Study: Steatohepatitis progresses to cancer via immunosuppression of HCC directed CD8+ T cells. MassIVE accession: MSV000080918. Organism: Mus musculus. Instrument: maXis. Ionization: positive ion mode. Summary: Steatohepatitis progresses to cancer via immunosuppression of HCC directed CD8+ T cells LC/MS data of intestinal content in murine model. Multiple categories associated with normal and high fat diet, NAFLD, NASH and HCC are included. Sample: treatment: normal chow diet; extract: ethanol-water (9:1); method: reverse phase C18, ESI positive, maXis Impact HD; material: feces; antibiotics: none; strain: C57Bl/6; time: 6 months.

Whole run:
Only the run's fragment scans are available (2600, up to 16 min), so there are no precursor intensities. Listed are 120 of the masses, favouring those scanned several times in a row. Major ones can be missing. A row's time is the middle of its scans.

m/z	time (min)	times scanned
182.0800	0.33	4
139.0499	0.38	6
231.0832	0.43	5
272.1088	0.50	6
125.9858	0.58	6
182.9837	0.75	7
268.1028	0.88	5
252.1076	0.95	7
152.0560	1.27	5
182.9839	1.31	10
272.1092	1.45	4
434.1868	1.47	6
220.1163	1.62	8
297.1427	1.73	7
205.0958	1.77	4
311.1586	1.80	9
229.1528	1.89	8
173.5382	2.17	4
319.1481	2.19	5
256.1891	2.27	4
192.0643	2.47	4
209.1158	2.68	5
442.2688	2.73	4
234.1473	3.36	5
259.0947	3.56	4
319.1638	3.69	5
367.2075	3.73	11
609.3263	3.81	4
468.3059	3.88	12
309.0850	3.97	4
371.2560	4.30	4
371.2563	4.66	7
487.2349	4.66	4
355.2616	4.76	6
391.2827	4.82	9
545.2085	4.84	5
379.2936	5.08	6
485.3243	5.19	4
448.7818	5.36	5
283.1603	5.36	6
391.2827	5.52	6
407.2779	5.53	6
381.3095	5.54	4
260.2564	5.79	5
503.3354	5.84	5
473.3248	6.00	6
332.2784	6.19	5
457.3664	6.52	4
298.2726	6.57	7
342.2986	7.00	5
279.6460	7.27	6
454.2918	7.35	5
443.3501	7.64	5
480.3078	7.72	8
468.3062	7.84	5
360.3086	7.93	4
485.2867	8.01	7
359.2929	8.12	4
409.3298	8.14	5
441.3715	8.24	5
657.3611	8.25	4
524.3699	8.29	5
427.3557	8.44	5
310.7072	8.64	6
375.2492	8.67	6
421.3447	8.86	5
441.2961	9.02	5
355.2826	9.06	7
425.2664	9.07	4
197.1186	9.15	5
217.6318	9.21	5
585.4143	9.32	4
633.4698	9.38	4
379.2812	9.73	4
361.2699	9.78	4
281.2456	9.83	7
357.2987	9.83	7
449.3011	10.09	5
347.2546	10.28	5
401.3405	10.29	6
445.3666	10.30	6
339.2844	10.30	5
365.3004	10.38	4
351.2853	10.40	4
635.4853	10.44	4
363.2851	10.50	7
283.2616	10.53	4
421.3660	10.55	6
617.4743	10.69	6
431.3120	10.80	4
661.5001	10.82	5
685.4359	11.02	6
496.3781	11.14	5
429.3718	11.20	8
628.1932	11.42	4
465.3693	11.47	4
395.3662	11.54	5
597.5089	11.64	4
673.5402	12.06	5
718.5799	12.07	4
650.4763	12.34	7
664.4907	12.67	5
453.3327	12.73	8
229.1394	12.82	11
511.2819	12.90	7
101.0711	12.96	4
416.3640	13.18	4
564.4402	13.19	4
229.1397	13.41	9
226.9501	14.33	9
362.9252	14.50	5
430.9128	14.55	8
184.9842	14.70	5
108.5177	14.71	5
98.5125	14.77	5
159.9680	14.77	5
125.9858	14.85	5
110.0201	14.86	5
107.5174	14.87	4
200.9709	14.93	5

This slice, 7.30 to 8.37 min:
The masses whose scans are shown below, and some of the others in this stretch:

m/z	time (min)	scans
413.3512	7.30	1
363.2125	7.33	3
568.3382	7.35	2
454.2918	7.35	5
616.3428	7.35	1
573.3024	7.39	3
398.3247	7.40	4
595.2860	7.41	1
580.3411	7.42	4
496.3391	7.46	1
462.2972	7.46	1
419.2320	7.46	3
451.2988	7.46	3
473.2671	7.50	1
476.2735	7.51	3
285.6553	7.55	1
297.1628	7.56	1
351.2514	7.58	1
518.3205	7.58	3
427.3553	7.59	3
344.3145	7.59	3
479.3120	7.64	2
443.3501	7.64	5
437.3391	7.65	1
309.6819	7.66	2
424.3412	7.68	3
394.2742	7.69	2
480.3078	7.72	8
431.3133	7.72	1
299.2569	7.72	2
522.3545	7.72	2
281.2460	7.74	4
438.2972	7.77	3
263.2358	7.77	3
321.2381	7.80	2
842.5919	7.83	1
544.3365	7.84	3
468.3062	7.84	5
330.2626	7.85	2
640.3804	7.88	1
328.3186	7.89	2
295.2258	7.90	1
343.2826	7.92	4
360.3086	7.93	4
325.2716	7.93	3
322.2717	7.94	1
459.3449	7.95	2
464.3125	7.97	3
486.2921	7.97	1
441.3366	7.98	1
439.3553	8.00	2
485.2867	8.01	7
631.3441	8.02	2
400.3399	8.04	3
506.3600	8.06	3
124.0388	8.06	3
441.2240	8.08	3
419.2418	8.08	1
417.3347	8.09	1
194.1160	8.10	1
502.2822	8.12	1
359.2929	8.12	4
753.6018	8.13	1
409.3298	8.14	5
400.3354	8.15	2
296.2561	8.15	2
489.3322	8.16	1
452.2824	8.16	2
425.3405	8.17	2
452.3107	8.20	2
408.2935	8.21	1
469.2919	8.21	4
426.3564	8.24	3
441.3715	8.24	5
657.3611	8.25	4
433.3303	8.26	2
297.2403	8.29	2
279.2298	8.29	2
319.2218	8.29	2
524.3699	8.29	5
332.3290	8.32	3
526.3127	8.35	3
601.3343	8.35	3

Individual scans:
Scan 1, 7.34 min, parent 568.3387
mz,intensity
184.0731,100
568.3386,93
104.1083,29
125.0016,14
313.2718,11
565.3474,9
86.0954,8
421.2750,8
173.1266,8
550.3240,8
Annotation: Tentatively the lipid LPC 22:6 (C30H50NO7P, [M+H]+).
Fragment ions: 86.0954: C5H12N+ | 184.0731: C5H15NO4P+ | 313.2718: C19H37O3+ | 421.2750: C28H37O3+ | 550.3240: C30H49NO6P+ | 568.3386: C30H51NO7P+ (precursor)

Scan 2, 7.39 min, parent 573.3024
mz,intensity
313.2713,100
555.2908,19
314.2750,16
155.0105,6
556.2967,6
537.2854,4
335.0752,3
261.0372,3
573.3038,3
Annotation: Probably LPI 16:0, C25H49O12P, as [M+H]+.
Fragment ions: 155.0105: C3H8O5P+ | 313.2713: C19H37O3+ | 555.2908: C25H48O11P+ | 573.3038: C25H50O12P+ (precursor)

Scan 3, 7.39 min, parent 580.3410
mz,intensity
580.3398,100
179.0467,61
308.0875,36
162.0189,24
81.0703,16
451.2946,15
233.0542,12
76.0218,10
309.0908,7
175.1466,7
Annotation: [M+H]+ of C30H49N3O6S; a weak lead is CC(C)=CCCC(C)=CCCC(C)=CCCC(C)=CCSCC(NC(=O)CCC(N)C(=O)O)C(=O)NCC(=O)O or something close to it. Likely class: Carboxylic acids and derivatives.
Fragment ions: 76.0218: C2H6NS+ | 81.0703: C6H9+ | 175.1466: C13H19+ | 179.0467: C5H11N2O3S+ | 233.0542: C11H9N2O4+ | 580.3398: C30H50N3O6S+ (precursor)

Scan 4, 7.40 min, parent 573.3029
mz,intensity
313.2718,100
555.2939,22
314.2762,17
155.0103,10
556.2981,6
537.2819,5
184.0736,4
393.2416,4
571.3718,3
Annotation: Probably LPI 16:0, C25H49O12P, as [M+H]+.
Fragment ions: 155.0103: C3H8O5P+ | 313.2718: C19H37O3+ | 537.2819: C25H46O10P+ | 555.2939: C25H48O11P+

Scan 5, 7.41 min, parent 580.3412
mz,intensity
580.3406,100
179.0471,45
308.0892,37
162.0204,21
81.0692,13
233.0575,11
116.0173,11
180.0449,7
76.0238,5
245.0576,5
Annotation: Ion formula probably C30H50N3O6S+.
Fragment ions: 81.0692: C6H9+ | 116.0173: C4H6NOS+ | 162.0204: C5H8NO3S+ | 580.3406: C30H50N3O6S+ (precursor)

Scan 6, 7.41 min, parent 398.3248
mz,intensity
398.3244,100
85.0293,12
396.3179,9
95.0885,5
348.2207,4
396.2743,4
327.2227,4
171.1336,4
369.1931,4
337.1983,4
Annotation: The ion is C23H44NO4+. This scan alone may not settle the call.

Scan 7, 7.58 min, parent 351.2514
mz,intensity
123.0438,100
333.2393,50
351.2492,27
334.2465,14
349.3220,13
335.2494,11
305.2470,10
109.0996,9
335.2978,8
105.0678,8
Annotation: The ion is C21H35O4+.
Fragment ions: 109.0996: C8H13+ | 123.0438: C7H7O2+ | 305.2470: C20H33O2+ | 333.2393: C21H33O3+ | 351.2492: C21H35O4+ (precursor)

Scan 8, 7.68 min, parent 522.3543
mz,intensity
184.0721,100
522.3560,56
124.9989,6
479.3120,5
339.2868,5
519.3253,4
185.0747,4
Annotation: The ion is C26H53NO7P+. Likely class: Glycerophospholipids.
Fragment ions: 124.9989: C2H6O4P+ | 184.0721: C5H15NO4P+ | 339.2868: C21H39O3+ | 479.3120: C24H48O7P+ | 522.3560: C26H53NO7P+ (precursor)

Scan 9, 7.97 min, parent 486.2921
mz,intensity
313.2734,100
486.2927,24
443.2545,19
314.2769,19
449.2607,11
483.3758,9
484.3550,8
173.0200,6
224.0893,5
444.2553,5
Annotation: Ion formula probably C22H46O9P+. The selected precursor is its M+1 isotope peak.

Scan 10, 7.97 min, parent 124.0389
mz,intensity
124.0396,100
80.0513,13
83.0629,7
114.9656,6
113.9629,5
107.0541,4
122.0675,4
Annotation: The ion is C6H6NO2+. This scan alone may not settle the call.

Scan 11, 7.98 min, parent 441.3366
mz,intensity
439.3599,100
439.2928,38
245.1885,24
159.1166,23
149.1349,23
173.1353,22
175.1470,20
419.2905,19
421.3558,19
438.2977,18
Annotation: Ion formula probably C29H45O3+. This scan alone may not settle the call. Much of the strong signal is not assigned to this ion.

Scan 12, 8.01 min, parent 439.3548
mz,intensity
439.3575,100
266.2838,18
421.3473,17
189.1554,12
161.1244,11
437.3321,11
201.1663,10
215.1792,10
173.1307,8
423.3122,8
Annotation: Ion formula probably C30H47O2+.

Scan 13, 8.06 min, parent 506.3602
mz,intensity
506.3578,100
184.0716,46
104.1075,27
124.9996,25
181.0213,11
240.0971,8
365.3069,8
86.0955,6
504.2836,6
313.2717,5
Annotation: Probably LPC O-18:2, C26H52NO6P, as [M+H]+.
Fragment ions: 86.0955: C5H12N+ | 104.1075: C5H14NO+ | 124.9996: C2H6O4P+ | 184.0716: C5H15NO4P+ | 240.0971: C8H19NO5P+ | 313.2717: C19H37O3+ | 365.3069: C23H41O3+ | 506.3578: C26H53NO6P+ (precursor)

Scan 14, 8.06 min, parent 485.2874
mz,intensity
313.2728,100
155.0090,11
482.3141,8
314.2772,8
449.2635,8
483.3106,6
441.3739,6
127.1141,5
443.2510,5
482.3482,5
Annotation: Probably LPG 16:0, C22H45O9P, as [M+H]+.
Fragment ions: 155.0090: C3H8O5P+ | 313.2728: C19H37O3+ | 449.2635: C22H42O7P+

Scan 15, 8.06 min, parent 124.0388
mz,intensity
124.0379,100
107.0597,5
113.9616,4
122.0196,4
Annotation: Ion formula probably C6H6NO2+.

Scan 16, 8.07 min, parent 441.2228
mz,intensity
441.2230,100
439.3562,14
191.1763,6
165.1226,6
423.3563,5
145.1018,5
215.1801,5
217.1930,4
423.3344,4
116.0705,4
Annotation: Ion formula probably C24H34NaO6+. This scan alone may not settle the call.

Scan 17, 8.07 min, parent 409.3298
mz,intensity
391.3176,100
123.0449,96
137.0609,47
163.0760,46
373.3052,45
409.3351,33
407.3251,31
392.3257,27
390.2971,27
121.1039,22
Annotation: Ion formula probably C25H45O4+.

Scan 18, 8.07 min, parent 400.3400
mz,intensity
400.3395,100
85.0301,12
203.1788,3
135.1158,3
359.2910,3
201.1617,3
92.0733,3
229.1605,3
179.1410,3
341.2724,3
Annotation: The ion is C23H46NO4+. This scan alone may not settle the call.

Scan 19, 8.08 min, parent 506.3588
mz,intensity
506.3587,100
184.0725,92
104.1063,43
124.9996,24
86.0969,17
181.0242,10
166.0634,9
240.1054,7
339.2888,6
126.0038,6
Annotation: Probably LPC O-18:2, C26H52NO6P, as [M+H]+.
Fragment ions: 86.0969: C5H12N+ | 104.1063: C5H14NO+ | 124.9996: C2H6O4P+ | 181.0242: C5H10O5P+ | 184.0725: C5H15NO4P+ | 339.2888: C21H39O3+ | 506.3587: C26H53NO6P+ (precursor)

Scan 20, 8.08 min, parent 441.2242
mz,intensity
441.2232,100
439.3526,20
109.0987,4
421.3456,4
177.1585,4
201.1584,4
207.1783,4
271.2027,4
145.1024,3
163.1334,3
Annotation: Ion formula probably C24H34NaO6+. This scan alone may not settle the call.

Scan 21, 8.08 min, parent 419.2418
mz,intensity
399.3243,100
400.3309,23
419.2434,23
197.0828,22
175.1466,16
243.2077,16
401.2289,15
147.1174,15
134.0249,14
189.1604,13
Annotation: Ion formula probably C24H35O6+. This scan alone may not settle the call. Much of the strong signal is not assigned to this ion.

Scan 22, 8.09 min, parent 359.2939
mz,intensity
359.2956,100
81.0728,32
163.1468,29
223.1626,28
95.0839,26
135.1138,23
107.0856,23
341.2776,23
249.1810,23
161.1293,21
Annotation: The ion is C24H39O2+.

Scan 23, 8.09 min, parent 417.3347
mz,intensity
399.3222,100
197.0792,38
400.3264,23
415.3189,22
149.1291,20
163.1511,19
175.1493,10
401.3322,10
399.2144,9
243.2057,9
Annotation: The ion is C27H45O3+.

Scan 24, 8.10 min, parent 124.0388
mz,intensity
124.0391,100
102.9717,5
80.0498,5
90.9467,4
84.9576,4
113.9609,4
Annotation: Ion formula probably C6H6NO2+.

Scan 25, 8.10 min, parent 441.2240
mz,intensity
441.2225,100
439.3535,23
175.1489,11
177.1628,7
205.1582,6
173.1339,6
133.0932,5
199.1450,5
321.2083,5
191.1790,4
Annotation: Ion formula probably C24H34NaO6+. This scan alone may not settle the call.

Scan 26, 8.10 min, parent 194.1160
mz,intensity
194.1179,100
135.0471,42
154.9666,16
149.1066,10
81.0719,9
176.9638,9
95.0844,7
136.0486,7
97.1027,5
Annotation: The ion is C11H16NO2+. This scan alone may not settle the call.

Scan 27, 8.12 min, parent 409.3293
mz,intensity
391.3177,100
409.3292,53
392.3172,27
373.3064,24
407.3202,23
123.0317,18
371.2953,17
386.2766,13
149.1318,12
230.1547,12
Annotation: Ion formula probably C25H45O4+.

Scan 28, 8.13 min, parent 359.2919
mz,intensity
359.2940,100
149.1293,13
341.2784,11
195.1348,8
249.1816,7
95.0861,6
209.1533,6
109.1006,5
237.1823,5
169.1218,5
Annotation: Ion formula probably C24H39O2+.
Fragment ions: 95.0861: C7H11+ | 109.1006: C8H13+ | 169.1218: C10H17O2+ | 209.1533: C13H21O2+ | 237.1823: C15H25O2+ | 359.2940: C24H39O2+ (precursor)

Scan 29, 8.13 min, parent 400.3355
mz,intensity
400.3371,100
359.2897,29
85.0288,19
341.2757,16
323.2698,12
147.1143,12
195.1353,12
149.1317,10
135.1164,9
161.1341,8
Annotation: Small ions: 135.1164 C10H15+, 85.0288 C4H5O2+.

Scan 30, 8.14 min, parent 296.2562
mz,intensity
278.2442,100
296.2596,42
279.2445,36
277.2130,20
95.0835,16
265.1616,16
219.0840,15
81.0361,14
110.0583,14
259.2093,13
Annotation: Ion formula probably C18H34NO2+.

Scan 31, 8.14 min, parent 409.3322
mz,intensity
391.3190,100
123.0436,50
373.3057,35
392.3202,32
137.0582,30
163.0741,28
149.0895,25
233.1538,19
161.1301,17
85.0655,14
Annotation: The ion is C25H45O4+. This scan alone may not settle the call.

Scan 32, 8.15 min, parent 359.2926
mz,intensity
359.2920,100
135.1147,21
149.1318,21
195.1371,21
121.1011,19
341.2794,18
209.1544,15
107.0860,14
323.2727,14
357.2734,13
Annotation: The ion is C24H39O2+. Likely class: Steroids and steroid derivatives.
Fragment ions: 107.0860: C8H11+ | 121.1011: C9H13+ | 149.1318: C11H17+ | 195.1371: C12H19O2+ | 209.1544: C13H21O2+ | 323.2727: C24H35+ | 359.2920: C24H39O2+ (precursor)

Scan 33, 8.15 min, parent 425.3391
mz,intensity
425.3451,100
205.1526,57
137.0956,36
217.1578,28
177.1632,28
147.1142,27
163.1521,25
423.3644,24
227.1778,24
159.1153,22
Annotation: Ranked ion formulas (unconfirmed): C24H45N2O4+ 0.49.

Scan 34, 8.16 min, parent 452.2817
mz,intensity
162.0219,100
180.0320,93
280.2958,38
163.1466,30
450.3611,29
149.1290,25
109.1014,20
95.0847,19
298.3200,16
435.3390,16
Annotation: Ion formula probably C25H42NO4S+.
Possible structures for C25H41NO4S [M+H]+ (probability): 0.14 CC(=O)NC(CS(=O)CC=C(C)CCC=C(C)CCC=C(C)CCC=C(C)C)C(=O)O | 0.86 none of these
Fragment ions: 95.0847: C7H11+ | 109.1014: C8H13+ | 162.0219: C5H8NO3S+ | 163.1466: C12H19+ | 180.0320: C5H10NO4S+

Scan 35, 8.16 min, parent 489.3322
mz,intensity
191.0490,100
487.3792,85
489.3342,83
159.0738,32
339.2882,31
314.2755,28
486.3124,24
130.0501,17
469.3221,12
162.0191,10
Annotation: The ion is C26H50O6P+. This ion alone may not settle the call.

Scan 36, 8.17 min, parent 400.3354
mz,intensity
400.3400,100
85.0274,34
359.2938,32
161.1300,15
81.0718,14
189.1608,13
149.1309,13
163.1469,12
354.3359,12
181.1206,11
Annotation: No annotation.

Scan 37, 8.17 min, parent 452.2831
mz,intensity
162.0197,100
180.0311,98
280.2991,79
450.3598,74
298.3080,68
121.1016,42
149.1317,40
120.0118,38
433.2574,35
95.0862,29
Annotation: Ion formula probably C25H42NO4S+. This scan alone may not settle the call.

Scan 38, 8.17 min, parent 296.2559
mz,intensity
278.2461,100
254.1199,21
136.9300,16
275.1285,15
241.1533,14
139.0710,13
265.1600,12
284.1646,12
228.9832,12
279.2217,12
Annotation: Ion formula probably C18H34NO2+. Much of the strong signal is not assigned to this ion.

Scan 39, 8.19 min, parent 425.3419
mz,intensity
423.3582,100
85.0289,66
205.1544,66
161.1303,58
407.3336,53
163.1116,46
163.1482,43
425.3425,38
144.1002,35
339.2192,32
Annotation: The ion is C29H45O2+. This scan alone may not settle the call. Much of the strong signal is not assigned to this ion.

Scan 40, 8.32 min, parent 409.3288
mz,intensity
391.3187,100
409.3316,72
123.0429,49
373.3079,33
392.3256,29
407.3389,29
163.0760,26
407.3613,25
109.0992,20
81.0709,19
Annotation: Ion formula probably C25H45O4+.
Fragment ions: 81.0709: C6H9+ | 123.0429: C7H7O2+ | 163.0760: C10H11O2+ | 373.3079: C25H41O2+ | 391.3187: C25H43O3+ | 409.3316: C25H45O4+ (precursor)

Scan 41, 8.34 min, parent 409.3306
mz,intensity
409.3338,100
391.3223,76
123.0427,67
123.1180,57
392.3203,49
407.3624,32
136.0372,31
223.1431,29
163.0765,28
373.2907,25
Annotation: Ion formula probably C25H45O4+.

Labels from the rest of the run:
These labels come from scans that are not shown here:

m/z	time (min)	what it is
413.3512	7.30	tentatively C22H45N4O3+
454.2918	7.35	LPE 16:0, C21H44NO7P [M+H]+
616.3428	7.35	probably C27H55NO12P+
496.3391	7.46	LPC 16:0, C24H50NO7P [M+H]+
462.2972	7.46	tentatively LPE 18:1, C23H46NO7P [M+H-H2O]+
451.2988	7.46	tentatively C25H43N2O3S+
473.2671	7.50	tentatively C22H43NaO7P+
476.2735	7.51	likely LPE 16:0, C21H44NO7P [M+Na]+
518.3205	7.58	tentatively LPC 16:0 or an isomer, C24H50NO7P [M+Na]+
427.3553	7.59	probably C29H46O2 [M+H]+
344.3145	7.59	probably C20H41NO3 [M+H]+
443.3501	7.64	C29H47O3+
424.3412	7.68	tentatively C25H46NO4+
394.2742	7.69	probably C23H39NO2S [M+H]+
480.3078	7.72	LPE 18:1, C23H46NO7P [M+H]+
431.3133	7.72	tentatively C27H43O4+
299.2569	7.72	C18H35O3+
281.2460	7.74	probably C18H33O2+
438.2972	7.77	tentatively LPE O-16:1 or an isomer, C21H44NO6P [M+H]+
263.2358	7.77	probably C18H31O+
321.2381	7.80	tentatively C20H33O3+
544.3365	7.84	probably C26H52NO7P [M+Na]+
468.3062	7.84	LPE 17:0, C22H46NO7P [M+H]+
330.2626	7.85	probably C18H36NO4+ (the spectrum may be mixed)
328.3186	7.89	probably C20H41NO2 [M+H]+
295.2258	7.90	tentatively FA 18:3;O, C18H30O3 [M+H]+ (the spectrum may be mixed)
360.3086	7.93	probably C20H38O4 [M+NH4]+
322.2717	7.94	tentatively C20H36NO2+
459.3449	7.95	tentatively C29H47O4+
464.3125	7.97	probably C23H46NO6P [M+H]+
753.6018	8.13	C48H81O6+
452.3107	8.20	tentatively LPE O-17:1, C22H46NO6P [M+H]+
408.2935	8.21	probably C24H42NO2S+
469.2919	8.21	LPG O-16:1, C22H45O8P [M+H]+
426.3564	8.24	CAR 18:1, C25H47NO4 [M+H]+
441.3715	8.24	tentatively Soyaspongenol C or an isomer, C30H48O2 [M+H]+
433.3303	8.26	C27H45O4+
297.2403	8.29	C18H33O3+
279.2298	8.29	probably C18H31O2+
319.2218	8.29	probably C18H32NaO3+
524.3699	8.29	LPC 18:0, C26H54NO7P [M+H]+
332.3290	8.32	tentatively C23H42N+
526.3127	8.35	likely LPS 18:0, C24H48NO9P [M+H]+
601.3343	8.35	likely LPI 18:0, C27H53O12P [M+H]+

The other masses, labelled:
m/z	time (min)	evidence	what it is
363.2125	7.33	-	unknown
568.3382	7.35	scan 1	tentatively LPC 22:6, C30H50NO7P [M+H]+
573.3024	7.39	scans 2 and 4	likely LPI 16:0, C25H49O12P [M+H]+
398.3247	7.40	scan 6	probably C23H44NO4+
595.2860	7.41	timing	probably [M+Na]+ of the molecule that gives 573.3024 (likely LPI 16:0)
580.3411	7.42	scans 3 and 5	tentatively CC(C)=CCCC(C)=CCCC(C)=CCCC(C)=CCSCC(NC(=O)CCC(N)C(=O)O)C(=O)NCC(=O)O or an isomer, C30H49N3O6S [M+H]+
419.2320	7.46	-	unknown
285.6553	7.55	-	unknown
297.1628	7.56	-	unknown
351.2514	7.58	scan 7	C21H35O4+
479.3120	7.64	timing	probably [M+H-NH3]+ of the molecule that gives 518.3205 (tentatively LPC 16:0 or an isomer)
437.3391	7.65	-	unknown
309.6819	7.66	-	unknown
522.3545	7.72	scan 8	C26H53NO7P+
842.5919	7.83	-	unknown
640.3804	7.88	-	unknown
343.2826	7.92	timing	probably [M+H]+ of the molecule that gives 360.3086 (C20H38O4)
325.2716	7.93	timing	probably [M+H-H2O]+ of the molecule that gives 360.3086 (C20H38O4)
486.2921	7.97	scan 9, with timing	probably [M+Na]+ of the molecule that gives 464.3125 (C23H46NO6P)
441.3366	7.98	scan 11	tentatively C29H45O3+ (the spectrum may be mixed)
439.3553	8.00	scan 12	tentatively C30H47O2+
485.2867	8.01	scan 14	likely LPG 16:0, C22H45O9P [M+H]+
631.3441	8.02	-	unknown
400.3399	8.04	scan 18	probably C23H46NO4+
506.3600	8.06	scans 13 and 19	likely LPC O-18:2, C26H52NO6P [M+H]+
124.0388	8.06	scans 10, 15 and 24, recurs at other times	probably C6H6NO2+ (perhaps background, or a peak's tail)
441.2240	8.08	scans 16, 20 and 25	tentatively C24H34NaO6+
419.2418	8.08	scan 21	tentatively C24H35O6+ (the spectrum may be mixed)
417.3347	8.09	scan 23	probably C27H45O3+
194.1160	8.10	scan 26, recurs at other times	probably C11H16NO2+ (perhaps background, or a peak's tail)
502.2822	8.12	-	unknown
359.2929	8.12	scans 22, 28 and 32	probably C24H39O2+
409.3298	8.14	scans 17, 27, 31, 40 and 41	tentatively C25H45O4+
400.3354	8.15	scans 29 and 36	unknown
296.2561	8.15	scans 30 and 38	tentatively C18H34NO2+
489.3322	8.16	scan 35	probably C26H50O6P+
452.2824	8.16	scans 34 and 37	tentatively C25H42NO4S+
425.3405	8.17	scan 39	probably C29H45O2+ (the spectrum may be mixed)
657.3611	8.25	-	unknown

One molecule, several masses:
- At 7.39 min, 2 masses probably come from one molecule, likely LPI 16:0 (C25H49O12P): 573.3024 [M+H]+ and 595.2860 [M+Na]+.
- At 7.58 min, 2 masses probably come from one molecule, tentatively LPC 16:0 or an isomer (C24H50NO7P): 518.3205 [M+Na]+ and 479.3120 [M+H-NH3]+.
- At 7.93 min, 3 masses probably come from one molecule, C20H38O4: 360.3086 [M+NH4]+, 343.2826 [M+H]+ and 325.2716 [M+H-H2O]+.
- At 7.97 min, 2 masses probably come from one molecule, C23H46NO6P: 464.3125 [M+H]+ and 486.2921 [M+Na]+.